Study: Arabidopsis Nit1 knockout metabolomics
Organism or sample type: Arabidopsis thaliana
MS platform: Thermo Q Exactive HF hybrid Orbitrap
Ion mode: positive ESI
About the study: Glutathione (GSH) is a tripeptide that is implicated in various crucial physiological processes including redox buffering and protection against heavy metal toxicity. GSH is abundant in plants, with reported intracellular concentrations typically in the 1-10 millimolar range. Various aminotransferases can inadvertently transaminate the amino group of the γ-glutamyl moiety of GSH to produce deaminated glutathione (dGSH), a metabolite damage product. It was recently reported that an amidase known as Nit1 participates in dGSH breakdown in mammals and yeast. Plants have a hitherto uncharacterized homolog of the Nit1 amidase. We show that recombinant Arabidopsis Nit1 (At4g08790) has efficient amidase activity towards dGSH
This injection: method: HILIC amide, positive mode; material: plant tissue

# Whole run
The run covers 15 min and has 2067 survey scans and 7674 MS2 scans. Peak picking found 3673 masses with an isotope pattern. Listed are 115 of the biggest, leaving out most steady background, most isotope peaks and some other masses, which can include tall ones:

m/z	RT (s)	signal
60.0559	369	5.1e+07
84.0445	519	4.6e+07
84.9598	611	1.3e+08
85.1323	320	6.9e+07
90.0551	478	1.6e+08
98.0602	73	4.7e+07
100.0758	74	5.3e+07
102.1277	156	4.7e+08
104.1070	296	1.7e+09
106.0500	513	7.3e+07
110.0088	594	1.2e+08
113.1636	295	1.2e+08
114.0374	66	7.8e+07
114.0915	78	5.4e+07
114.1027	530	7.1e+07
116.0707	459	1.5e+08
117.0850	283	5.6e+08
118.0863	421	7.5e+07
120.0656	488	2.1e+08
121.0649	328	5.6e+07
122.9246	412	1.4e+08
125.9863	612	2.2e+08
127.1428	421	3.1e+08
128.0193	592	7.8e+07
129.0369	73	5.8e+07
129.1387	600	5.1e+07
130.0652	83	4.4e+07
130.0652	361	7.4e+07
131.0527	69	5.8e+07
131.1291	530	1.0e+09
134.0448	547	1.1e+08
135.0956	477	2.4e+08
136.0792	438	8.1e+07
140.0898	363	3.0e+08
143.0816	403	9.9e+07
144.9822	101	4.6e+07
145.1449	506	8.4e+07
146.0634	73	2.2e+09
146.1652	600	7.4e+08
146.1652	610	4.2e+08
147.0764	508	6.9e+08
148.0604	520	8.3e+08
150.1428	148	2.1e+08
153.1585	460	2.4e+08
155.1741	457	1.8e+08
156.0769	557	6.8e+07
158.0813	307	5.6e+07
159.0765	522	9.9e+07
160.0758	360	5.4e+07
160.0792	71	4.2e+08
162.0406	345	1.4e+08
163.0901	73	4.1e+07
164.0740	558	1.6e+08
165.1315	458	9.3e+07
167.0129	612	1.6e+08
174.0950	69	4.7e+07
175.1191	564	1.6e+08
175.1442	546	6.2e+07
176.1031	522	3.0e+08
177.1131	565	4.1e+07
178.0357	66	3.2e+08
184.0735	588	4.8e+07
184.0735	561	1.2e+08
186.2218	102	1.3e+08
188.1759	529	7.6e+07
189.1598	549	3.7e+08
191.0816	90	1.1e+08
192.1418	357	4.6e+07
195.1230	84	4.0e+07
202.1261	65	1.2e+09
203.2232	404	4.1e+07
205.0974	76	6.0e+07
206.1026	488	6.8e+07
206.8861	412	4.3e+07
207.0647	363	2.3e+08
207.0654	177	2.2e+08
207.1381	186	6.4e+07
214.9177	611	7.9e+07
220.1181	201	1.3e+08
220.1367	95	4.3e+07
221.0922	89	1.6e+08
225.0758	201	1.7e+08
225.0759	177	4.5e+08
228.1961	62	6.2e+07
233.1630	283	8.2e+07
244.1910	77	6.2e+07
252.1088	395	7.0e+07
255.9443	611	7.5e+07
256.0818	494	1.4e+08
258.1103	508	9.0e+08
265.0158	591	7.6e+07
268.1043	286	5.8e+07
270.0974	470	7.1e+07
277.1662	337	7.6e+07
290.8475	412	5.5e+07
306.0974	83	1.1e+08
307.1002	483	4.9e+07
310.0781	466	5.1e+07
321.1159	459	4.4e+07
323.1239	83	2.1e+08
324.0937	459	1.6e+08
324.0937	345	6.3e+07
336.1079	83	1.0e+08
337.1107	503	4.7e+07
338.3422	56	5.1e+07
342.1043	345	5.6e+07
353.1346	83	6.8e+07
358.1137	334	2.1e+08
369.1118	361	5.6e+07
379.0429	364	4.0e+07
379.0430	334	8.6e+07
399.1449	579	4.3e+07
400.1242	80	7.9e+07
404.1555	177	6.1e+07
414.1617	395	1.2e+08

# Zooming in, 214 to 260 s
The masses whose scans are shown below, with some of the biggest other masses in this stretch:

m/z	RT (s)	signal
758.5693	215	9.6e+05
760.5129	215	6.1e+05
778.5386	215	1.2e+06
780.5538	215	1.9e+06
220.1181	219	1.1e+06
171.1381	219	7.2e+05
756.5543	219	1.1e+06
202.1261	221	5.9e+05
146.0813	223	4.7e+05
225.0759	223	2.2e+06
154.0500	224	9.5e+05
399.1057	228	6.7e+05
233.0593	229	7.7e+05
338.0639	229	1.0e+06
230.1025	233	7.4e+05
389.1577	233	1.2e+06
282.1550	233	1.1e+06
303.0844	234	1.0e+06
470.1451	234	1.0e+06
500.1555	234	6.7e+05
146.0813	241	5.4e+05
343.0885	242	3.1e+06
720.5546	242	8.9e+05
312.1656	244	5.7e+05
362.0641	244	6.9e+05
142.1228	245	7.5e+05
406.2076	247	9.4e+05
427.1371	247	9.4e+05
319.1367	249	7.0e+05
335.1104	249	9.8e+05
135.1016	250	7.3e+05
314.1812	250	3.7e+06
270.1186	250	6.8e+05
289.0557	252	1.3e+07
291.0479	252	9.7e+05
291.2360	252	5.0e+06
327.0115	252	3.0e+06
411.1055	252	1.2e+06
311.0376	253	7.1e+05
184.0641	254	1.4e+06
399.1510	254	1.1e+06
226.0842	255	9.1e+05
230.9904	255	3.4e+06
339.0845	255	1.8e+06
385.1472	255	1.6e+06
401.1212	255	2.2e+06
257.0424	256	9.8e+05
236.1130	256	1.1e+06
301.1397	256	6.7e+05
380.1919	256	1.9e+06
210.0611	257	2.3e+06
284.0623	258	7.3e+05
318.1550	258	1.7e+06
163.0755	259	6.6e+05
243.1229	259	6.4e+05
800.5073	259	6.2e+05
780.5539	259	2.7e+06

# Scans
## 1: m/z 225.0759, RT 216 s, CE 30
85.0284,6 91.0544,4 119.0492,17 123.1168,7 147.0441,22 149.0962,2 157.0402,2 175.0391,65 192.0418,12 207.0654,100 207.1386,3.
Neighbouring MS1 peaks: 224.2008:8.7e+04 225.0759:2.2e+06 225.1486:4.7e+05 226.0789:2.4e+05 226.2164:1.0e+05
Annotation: [M+H]+ of Sinapic acid (C11H12O5); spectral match. COc1cc(C=CC(=O)O)cc(OC)c1O. Compound class: Phenylpropanoids and polyketides > Cinnamic acids and derivatives.
Fragment ions: 207.0654 C11H11O4+ (H2O lost); 192.0418 C10H8O4+•; 175.0391 C10H7O3+; 147.0441 C9H7O2+ coumaroyl acylium; 119.0492 C8H7O+ (C3H6O4 lost); 91.0544 C7H7+ benzyl/tropylium

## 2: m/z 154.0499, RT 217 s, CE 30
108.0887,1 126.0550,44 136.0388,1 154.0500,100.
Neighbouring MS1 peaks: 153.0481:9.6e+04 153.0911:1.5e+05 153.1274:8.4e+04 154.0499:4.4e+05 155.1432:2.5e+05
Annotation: The ion is C7H8NO3+. Confidence 0.99.
Fragment ions: 154.0500 C7H8NO3+ precursor; 126.0550 C6H8NO2+ (CO lost)

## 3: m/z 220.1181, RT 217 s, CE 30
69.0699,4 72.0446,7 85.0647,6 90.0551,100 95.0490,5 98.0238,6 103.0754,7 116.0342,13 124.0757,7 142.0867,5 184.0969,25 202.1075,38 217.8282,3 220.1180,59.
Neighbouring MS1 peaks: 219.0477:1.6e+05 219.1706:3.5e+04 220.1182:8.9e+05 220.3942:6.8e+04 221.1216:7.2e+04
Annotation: Neutral formula C9H17NO5 ([M+H]+); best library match pantothenic acid, SMILES O=C(O)CCNC(=O)C(O)C(C)(C)CO. (Organooxygen compounds).
Fragment ions: 220.1180 C9H18NO5+ precursor; 202.1075 C9H16NO4+ (H2O lost); 184.0969 C9H14NO3+ (2 H2O lost); 142.0867 C7H12NO2+ (C2H6O3 lost); 124.0757 C7H10NO+; 116.0342 C4H6NO3+ (C5H12O2 lost); 103.0754 C5H11O2+ (C4H7NO3 lost); 98.0238 C4H4NO2+; 95.0490 C6H7O+; 90.0551 C3H8NO2+ (C6H10O3 lost); 85.0647 C5H9O+ (C4H9NO4 lost); 72.0446 C3H6NO+ (C6H12O4 lost); 69.0699 C5H9+ (C4H9NO5 lost)

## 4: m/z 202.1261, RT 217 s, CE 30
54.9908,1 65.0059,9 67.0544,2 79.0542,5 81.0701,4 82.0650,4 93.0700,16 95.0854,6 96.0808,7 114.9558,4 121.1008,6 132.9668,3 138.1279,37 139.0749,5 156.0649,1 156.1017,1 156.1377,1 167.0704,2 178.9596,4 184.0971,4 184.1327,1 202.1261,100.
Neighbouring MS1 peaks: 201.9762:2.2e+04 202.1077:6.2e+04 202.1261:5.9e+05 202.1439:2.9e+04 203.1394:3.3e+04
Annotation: [M+H]+ of C10H19NOS: 9-methanesulfinylnonanenitrile, C[S+]([O-])CCCCCCCCC#N, or an isomer much like it. Confidence 0.91. Class: Sulfoxides.
Ranked candidates for C10H19NOS [M+H]+: 9-methanesulfinylnonanenitrile, C[S+]([O-])CCCCCCCCC#N: 0.47; other: 0.53
Fragment ions: 202.1261 C10H20NOS+ precursor; 138.1279 C9H16N+ (CH4OS lost); 121.1008 C9H13+; 96.0808 C6H10N+ (C4H10OS lost); 95.0854 C7H11+ (C3H9NOS lost); 93.0700 C7H9+; 82.0650 C5H8N+ (C5H12OS lost); 81.0701 C6H9+ (C4H11NOS lost); 79.0542 C6H7+; 67.0544 C5H7+ (C5H13NOS lost); 65.0059 CH5OS+ (C9H15N lost)

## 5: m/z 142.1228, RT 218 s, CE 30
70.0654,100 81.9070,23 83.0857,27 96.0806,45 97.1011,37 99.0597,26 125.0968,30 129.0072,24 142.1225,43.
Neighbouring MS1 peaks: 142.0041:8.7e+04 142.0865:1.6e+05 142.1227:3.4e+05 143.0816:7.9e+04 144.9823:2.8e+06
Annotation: The ion is C8H16NO+. Confidence 1.00.
Ranked candidates for C8H17NO2 [M+H-H2O]+: Pregabalin, CC(C)CC(CN)CC(=O)O: 0.18; 3-aminooctanoic acid, CCCCCC(N)CC(=O)O: 0.03; other: 0.79
Fragment ions: 142.1225 C8H16NO+ precursor; 125.0968 C8H13O+ (NH3 lost); 97.1011 C7H13+ (CH3NO lost); 96.0806 C6H10N+ (C2H6O lost); 83.0857 C6H11+ (C2H5NO lost); 70.0654 C4H8N+ (C4H8O lost)

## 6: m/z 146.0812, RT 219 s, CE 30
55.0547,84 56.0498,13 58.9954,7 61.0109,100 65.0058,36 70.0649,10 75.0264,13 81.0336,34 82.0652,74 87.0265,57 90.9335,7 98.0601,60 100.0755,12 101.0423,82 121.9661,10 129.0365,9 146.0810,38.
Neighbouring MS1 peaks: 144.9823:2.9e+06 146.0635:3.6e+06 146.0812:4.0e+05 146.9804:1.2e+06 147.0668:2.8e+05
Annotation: The ion is C6H12NO3+. The spectrum may be mixed.

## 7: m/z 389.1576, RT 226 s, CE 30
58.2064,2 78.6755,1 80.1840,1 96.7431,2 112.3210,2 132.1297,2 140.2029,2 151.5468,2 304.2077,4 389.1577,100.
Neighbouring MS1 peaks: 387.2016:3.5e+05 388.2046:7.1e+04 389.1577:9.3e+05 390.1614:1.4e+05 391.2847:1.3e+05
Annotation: The ion is C16H30KO8+. This ion alone may not settle the call.

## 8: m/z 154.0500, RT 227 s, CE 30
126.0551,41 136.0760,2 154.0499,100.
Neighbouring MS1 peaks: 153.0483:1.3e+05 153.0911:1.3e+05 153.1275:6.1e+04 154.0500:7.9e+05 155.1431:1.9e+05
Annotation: Ion C7H8NO3+, likely [M+H]+ of C7H7NO3; structure open. Confidence 0.99. Class: Pyridines and derivatives.
Fragment ions: 154.0499 C7H8NO3+ precursor; 126.0551 C6H8NO2+ (CO lost)

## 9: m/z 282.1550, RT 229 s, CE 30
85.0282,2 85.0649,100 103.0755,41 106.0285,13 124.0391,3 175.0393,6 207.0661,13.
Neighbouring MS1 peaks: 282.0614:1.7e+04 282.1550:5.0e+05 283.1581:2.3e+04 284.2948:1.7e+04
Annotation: The ion is C11H24NO7+. Confidence 1.00.
Fragment ions: 103.0755 C5H11O2+ (C6H13NO5 lost); 85.0649 C5H9O+ (C6H15NO6 lost)

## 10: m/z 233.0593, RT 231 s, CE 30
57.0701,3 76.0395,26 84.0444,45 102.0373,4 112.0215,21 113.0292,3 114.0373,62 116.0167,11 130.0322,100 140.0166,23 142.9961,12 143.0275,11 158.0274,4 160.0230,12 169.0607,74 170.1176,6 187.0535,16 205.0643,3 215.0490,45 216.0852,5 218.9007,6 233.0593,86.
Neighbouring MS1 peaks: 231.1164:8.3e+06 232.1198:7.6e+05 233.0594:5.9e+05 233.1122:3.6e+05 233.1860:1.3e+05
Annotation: The ion is C8H13N2O4S+. Confidence 0.99. Class: Carboxylic acids and derivatives.
Fragment ions: 233.0593 C8H13N2O4S+ precursor; 215.0490 C8H11N2O3S+ (H2O lost); 187.0535 C7H11N2O2S+ (CH2O2 lost); 169.0607 C7H9N2O3+ (CH4OS lost); 143.0275 C5H7N2OS+ (C3H6O3 lost); 140.0166 C6H6NOS+ (C2H7NO3 lost); 130.0322 C5H8NOS+ (C3H5NO3 lost); 116.0167 C4H6NOS+ (C4H7NO3 lost); 114.0373 C5H8NS+ (C3H5NO4 lost); 112.0215 C5H6NS+ (C3H7NO4 lost); 102.0373 C4H8NS+ (C4H5NO4 lost); 84.0444 C4H6NO+ (C4H7NO3S lost); 76.0395 C2H6NO2+ (C6H7NO2S lost)

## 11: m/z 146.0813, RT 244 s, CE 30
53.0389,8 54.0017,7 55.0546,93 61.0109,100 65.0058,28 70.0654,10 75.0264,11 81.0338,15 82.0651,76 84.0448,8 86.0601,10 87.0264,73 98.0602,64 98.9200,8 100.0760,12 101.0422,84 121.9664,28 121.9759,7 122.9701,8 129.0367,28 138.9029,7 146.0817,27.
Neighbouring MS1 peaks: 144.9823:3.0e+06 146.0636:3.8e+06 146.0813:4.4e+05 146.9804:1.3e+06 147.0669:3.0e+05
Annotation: The ion is C6H12NO3+. The spectrum may be mixed.

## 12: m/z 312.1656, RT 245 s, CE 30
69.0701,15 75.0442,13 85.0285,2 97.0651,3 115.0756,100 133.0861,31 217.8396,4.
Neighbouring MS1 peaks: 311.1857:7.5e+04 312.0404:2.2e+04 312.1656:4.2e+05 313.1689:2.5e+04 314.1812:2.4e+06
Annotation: Ion C12H26NO8+, likely [M+NH4]+ of C12H22O8; structure open. Confidence 0.98.
Fragment ions: 133.0861 C6H13O3+ (C6H13NO5 lost); 115.0756 C6H11O2+ (C6H15NO6 lost); 75.0442 C3H7O2+; 69.0701 C5H9+

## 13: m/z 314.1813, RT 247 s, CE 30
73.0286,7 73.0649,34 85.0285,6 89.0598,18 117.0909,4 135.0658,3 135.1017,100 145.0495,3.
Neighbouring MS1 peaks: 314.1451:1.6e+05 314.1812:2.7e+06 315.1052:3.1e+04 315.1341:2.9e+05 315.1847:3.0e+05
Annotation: The ion is C12H28NO8+. Confidence 1.00. Class: Organooxygen compounds.
Fragment ions: 135.1017 C6H15O3+ (C6H13NO5 lost); 117.0909 C6H13O2+ (C6H15NO6 lost); 89.0598 C4H9O2+; 85.0285 C4H5O2+; 73.0649 C4H9O+; 73.0286 C3H5O2+

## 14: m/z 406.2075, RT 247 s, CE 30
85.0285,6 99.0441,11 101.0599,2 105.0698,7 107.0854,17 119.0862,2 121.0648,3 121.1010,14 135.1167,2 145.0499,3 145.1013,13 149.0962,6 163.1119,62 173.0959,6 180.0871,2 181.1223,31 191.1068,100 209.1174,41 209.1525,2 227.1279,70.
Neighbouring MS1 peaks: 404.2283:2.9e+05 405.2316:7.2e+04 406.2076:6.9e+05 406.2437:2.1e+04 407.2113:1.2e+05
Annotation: Ion C18H32NO9+, likely [M+NH4]+ of C18H28O9; structure open. Confidence 0.99.
Ranked candidates for C18H28O9 [M+NH4]+: 12:4+3O fatty acyl hexoside, O=C(O)CC1CCC(=O)C1CC=CCCOC1OC(CO)C(O)C(O)C1O: 0.06; CC=CC(CC1C(=O)CCC1CC(=O)O)OC1OC(CO)C(O)C(O)C1O: 0.05; other: 0.89
Fragment ions: 227.1279 C12H19O4+ (C6H13NO5 lost); 209.1174 C12H17O3+ (C6H15NO6 lost); 191.1068 C12H15O2+; 181.1223 C11H17O2+; 173.0959 C12H13O+; 163.1119 C11H15O+; 149.0962 C10H13O+; 145.1013 C11H13+; 121.1010 C9H13+; 107.0854 C8H11+; 105.0698 C8H9+; 99.0441 C5H7O2+; 85.0285 C4H5O2+

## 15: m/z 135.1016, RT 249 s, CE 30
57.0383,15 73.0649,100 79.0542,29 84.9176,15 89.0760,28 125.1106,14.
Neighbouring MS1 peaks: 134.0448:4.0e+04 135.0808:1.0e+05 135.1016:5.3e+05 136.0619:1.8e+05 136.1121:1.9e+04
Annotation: The ion is C6H15O3+. May be an in-source fragment.

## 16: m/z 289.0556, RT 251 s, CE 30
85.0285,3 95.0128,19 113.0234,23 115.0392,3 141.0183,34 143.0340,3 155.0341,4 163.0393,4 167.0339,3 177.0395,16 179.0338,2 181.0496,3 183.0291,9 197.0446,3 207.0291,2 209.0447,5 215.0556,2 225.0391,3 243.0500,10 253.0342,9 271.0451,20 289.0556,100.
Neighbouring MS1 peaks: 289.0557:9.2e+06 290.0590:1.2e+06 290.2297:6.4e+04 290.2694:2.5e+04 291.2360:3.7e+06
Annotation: Ion C11H13O9+, likely [M+H]+ of C11H12O9; structure open. Confidence 0.72.
Fragment ions: 289.0556 C11H13O9+ precursor; 271.0451 C11H11O8+ (H2O lost); 253.0342 C11H9O7+ (2 H2O lost); 243.0500 C10H11O7+ (CH2O2 lost); 225.0391 C10H9O6+ (CH2O2 + H2O lost); 215.0556 C9H11O6+ (C2H2O3 lost); 209.0447 C10H9O5+ (CH4O4 lost); 207.0291 C10H7O5+; 197.0446 C9H9O5+ (C2H4O4 lost); 183.0291 C8H7O5+ (C3H6O4 lost); 181.0496 C9H9O4+ (C2H4O5 lost); 179.0338 C9H7O4+ (C2H6O5 lost); 177.0395 C6H9O6+ (C5H4O3 lost); 167.0339 C8H7O4+ (C3H6O5 lost); 163.0393 C9H7O3+ (C2H6O6 lost); 155.0341 C7H7O4+ (C4H6O5 lost); 143.0340 C6H7O4+ (C5H6O5 lost); 141.0183 C6H5O4+ (C5H8O5 lost); 115.0392 C5H7O3+ (C6H6O6 lost); 113.0234 C5H5O3+ (C6H8O6 lost); 95.0128 C5H3O2+ (C6H10O7 lost); 85.0285 C4H5O2+

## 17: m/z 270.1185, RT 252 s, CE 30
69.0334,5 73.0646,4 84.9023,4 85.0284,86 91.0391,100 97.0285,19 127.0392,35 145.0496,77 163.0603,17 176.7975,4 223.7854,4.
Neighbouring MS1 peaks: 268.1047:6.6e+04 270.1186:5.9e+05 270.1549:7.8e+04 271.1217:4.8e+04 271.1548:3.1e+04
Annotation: Ion C9H20NO8+, likely [M+NH4]+ of C9H16O8; structure open. Confidence 0.99.
Fragment ions: 163.0603 C6H11O5+ (C3H9NO3 lost); 145.0496 C6H9O4+; 127.0392 C6H7O3+; 97.0285 C5H5O2+; 91.0391 C3H7O3+ (C6H13NO5 lost); 85.0284 C4H5O2+; 73.0646 C4H9O+ (C5H11NO7 lost); 69.0334 C4H5O+

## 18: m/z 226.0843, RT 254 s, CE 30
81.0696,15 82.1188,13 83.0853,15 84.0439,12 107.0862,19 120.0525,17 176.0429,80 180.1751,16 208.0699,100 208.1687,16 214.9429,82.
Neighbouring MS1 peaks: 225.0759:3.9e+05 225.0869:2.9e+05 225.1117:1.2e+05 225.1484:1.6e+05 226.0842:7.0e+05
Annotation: The ion is C9H17KNO3+. This ion alone may not settle the call.

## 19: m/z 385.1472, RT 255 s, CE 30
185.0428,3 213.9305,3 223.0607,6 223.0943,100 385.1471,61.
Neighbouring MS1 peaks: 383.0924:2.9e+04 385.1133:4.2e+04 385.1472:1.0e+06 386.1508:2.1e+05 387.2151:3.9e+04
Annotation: Ion C16H26NaO9+, likely [M+Na]+ of C16H26O9; structure open. Confidence 0.99.
Fragment ions: 385.1471 C16H26NaO9+ precursor; 223.0943 C10H16NaO4+ (C6H10O5 lost)

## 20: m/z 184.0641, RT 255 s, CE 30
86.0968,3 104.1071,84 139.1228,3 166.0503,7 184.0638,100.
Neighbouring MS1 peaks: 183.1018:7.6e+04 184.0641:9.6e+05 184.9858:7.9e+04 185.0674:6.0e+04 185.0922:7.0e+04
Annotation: Ion formula probably C5H14NO4S+. Confidence 0.67. Class: Organic sulfuric acids and derivatives.
Ranked candidates for C5H13NO4S [M+H]+: choline sulfate, C[N+](C)(C)CCOS(=O)(=O)[O-]: 0.27; CCCNCCOS(=O)(=O)O (in silico): 0.09; other: 0.64
Fragment ions: 184.0638 C5H14NO4S+ precursor; 104.1071 C5H14NO+ (SO3 lost); 86.0968 C5H12N+ (H2O4S lost)

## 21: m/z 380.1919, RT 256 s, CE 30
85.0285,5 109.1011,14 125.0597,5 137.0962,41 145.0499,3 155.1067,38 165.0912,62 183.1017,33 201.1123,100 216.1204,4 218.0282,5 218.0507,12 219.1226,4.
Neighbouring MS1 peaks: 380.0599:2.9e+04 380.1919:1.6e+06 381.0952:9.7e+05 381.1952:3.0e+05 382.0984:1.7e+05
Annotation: Comes out with scan 19, and the two masses fit one molecule, C16H26O9, as [M+Na]+ there and [M+NH4]+ here. That would make the ion C16H30NO9+.
Fragment ions: 218.0507 C4H12NO9+ (C12H18 lost); 201.1123 C10H17O4+ (C6H13NO5 lost); 183.1017 C10H15O3+ (C6H15NO6 lost); 165.0912 C10H13O2+; 155.1067 C9H15O2+; 137.0962 C9H13O+; 125.0597 C7H9O2+; 109.1011 C8H13+; 85.0285 C4H5O2+

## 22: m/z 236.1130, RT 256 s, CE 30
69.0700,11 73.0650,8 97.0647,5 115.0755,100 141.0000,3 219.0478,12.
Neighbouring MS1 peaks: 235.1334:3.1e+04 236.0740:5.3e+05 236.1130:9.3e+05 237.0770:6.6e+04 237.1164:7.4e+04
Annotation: Ion C9H18NO6+, likely [M+NH4]+ of C9H14O6; structure open. Confidence 0.76.
Fragment ions: 115.0755 C6H11O2+ (C3H7NO4 lost); 97.0647 C6H9O+ (C3H9NO5 lost); 73.0650 C4H9O+ (C5H9NO5 lost); 69.0700 C5H9+ (C4H9NO6 lost)

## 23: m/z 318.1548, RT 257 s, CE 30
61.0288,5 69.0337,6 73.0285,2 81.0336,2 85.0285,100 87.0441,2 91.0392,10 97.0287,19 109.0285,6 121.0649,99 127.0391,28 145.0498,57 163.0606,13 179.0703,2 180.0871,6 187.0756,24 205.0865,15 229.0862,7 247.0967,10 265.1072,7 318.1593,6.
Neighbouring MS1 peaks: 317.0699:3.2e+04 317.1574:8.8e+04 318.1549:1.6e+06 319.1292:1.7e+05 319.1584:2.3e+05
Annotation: [M+NH4]+ of Salidroside (C14H20O7); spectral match. OCC1OC(OCCc2ccc(O)cc2)C(O)C(O)C1O Ambiguous: 2-[4-(2-hydroxyethyl)phenoxy]-6-(hydroxymethyl)oxane-3,4,5-triol (OCCc1ccc(OC2OC(CO)C(O)C(O)C2O)cc1) fits too. Compound class: Organooxygen compounds.
Fragment ions: 247.0967 C14H15O4+; 229.0862 C14H13O3+; 205.0865 C12H13O3+; 187.0756 C12H11O2+; 163.0606 C6H11O5+ (C8H13NO2 lost); 145.0498 C6H9O4+ (C8H15NO3 lost); 127.0391 C6H7O3+ (C8H17NO4 lost); 121.0649 C8H9O+ (C6H15NO6 lost); 109.0285 C6H5O2+; 97.0287 C5H5O2+; 91.0392 C3H7O3+; 87.0441 C4H7O2+; 85.0285 C4H5O2+; 81.0336 C5H5O+; 73.0285 C3H5O2+; 69.0337 C4H5O+; 61.0288 C2H5O2+

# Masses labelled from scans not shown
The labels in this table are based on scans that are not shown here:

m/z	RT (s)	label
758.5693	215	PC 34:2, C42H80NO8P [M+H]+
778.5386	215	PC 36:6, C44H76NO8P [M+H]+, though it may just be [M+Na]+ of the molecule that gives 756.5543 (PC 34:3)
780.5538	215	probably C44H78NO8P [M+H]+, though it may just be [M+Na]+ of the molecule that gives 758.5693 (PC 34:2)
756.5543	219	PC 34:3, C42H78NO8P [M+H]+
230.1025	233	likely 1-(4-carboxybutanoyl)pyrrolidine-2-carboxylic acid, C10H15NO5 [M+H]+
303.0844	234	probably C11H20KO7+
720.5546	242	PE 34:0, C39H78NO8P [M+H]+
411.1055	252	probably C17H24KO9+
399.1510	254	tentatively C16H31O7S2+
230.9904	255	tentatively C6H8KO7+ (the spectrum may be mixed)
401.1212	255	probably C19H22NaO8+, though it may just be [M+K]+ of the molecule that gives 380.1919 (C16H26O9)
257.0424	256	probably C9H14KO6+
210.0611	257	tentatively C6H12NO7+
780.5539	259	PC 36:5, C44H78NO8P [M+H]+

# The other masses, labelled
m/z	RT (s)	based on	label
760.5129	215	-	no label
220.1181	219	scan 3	putatively pantothenic acid, C9H17NO5 [M+H]+
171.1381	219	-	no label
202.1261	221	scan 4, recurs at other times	9-methanesulfinylnonanenitrile or an isomer, C10H19NOS [M+H]+ (perhaps background, or a peak's tail)
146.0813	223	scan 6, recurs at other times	probably C6H12NO3+ (the spectrum may be mixed) (perhaps background, or a peak's tail)
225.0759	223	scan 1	putatively Sinapic acid, C11H12O5 [M+H]+
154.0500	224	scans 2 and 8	probably C7H7NO3 [M+H]+
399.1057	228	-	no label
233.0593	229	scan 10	C8H13N2O4S+
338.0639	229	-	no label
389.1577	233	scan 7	probably C16H30KO8+
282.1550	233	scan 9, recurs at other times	C11H24NO7+ (perhaps background, or a peak's tail)
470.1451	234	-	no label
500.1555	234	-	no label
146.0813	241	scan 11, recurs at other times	probably C6H12NO3+ (the spectrum may be mixed) (perhaps background, or a peak's tail)
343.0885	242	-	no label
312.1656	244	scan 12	probably C12H22O8 [M+NH4]+
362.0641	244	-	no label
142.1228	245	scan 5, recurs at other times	C8H16NO+ (perhaps background, or a peak's tail)
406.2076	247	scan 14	probably C18H28O9 [M+NH4]+
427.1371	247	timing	probably [M+K]+ of the molecule that gives 406.2076 (C18H28O9)
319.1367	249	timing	probably [M+Na]+ of the molecule that gives 314.1812 (C12H24O8)
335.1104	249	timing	probably [M+K]+ of the molecule that gives 314.1812 (C12H24O8)
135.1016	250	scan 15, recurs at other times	probably C6H15O3+ (perhaps background, or a peak's tail)
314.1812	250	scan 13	C12H28NO8+, which with 319.1367 and 335.1104 fits [M+NH4]+ of C12H24O8
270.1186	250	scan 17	probably C9H16O8 [M+NH4]+
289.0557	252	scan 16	probably C11H12O9 [M+H]+
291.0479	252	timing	probably [M+K]+ of the molecule that gives 270.1186 (C9H16O8)
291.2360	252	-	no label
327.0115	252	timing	probably [M+K]+ of the molecule that gives 289.0557 (C11H12O9)
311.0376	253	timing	probably [M+Na]+ of the molecule that gives 289.0557 (C11H12O9)
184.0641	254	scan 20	tentatively C5H14NO4S+
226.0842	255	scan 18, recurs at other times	probably C9H17KNO3+ (perhaps background, or a peak's tail)
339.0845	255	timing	probably [M+K]+ of the molecule that gives 318.1550 (putatively Salidroside or an isomer)
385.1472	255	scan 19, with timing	probably [M+Na]+ of the molecule that gives 380.1919 (C16H26O9)
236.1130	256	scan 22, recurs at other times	probably C9H14O6 [M+NH4]+ (perhaps background, or a peak's tail)
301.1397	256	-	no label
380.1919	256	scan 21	probably C16H26O9 [M+NH4]+
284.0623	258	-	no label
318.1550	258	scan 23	putatively Salidroside or an isomer, C14H20O7 [M+NH4]+
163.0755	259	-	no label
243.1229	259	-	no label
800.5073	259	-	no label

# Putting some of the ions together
- At 247 s, 2 masses probably come from one molecule, C18H28O9: 406.2076 [M+NH4]+ and 427.1371 [M+K]+.
- At 250 s, 3 masses probably come from one molecule, C12H24O8: 314.1812 [M+NH4]+, 319.1367 [M+Na]+ and 335.1104 [M+K]+.
- At 250 s, 2 masses probably come from one molecule, C9H16O8: 270.1186 [M+NH4]+ and 291.0479 [M+K]+.
- At 252 s, 3 masses probably come from one molecule, C11H12O9: 289.0557 [M+H]+, 311.0376 [M+Na]+ and 327.0115 [M+K]+.
- At 256 s, 2 masses probably come from one molecule, C16H26O9: 380.1919 [M+NH4]+ and 385.1472 [M+Na]+.
- At 258 s, 2 masses probably come from one molecule, putatively Salidroside or an isomer (C14H20O7): 318.1550 [M+NH4]+ and 339.0845 [M+K]+.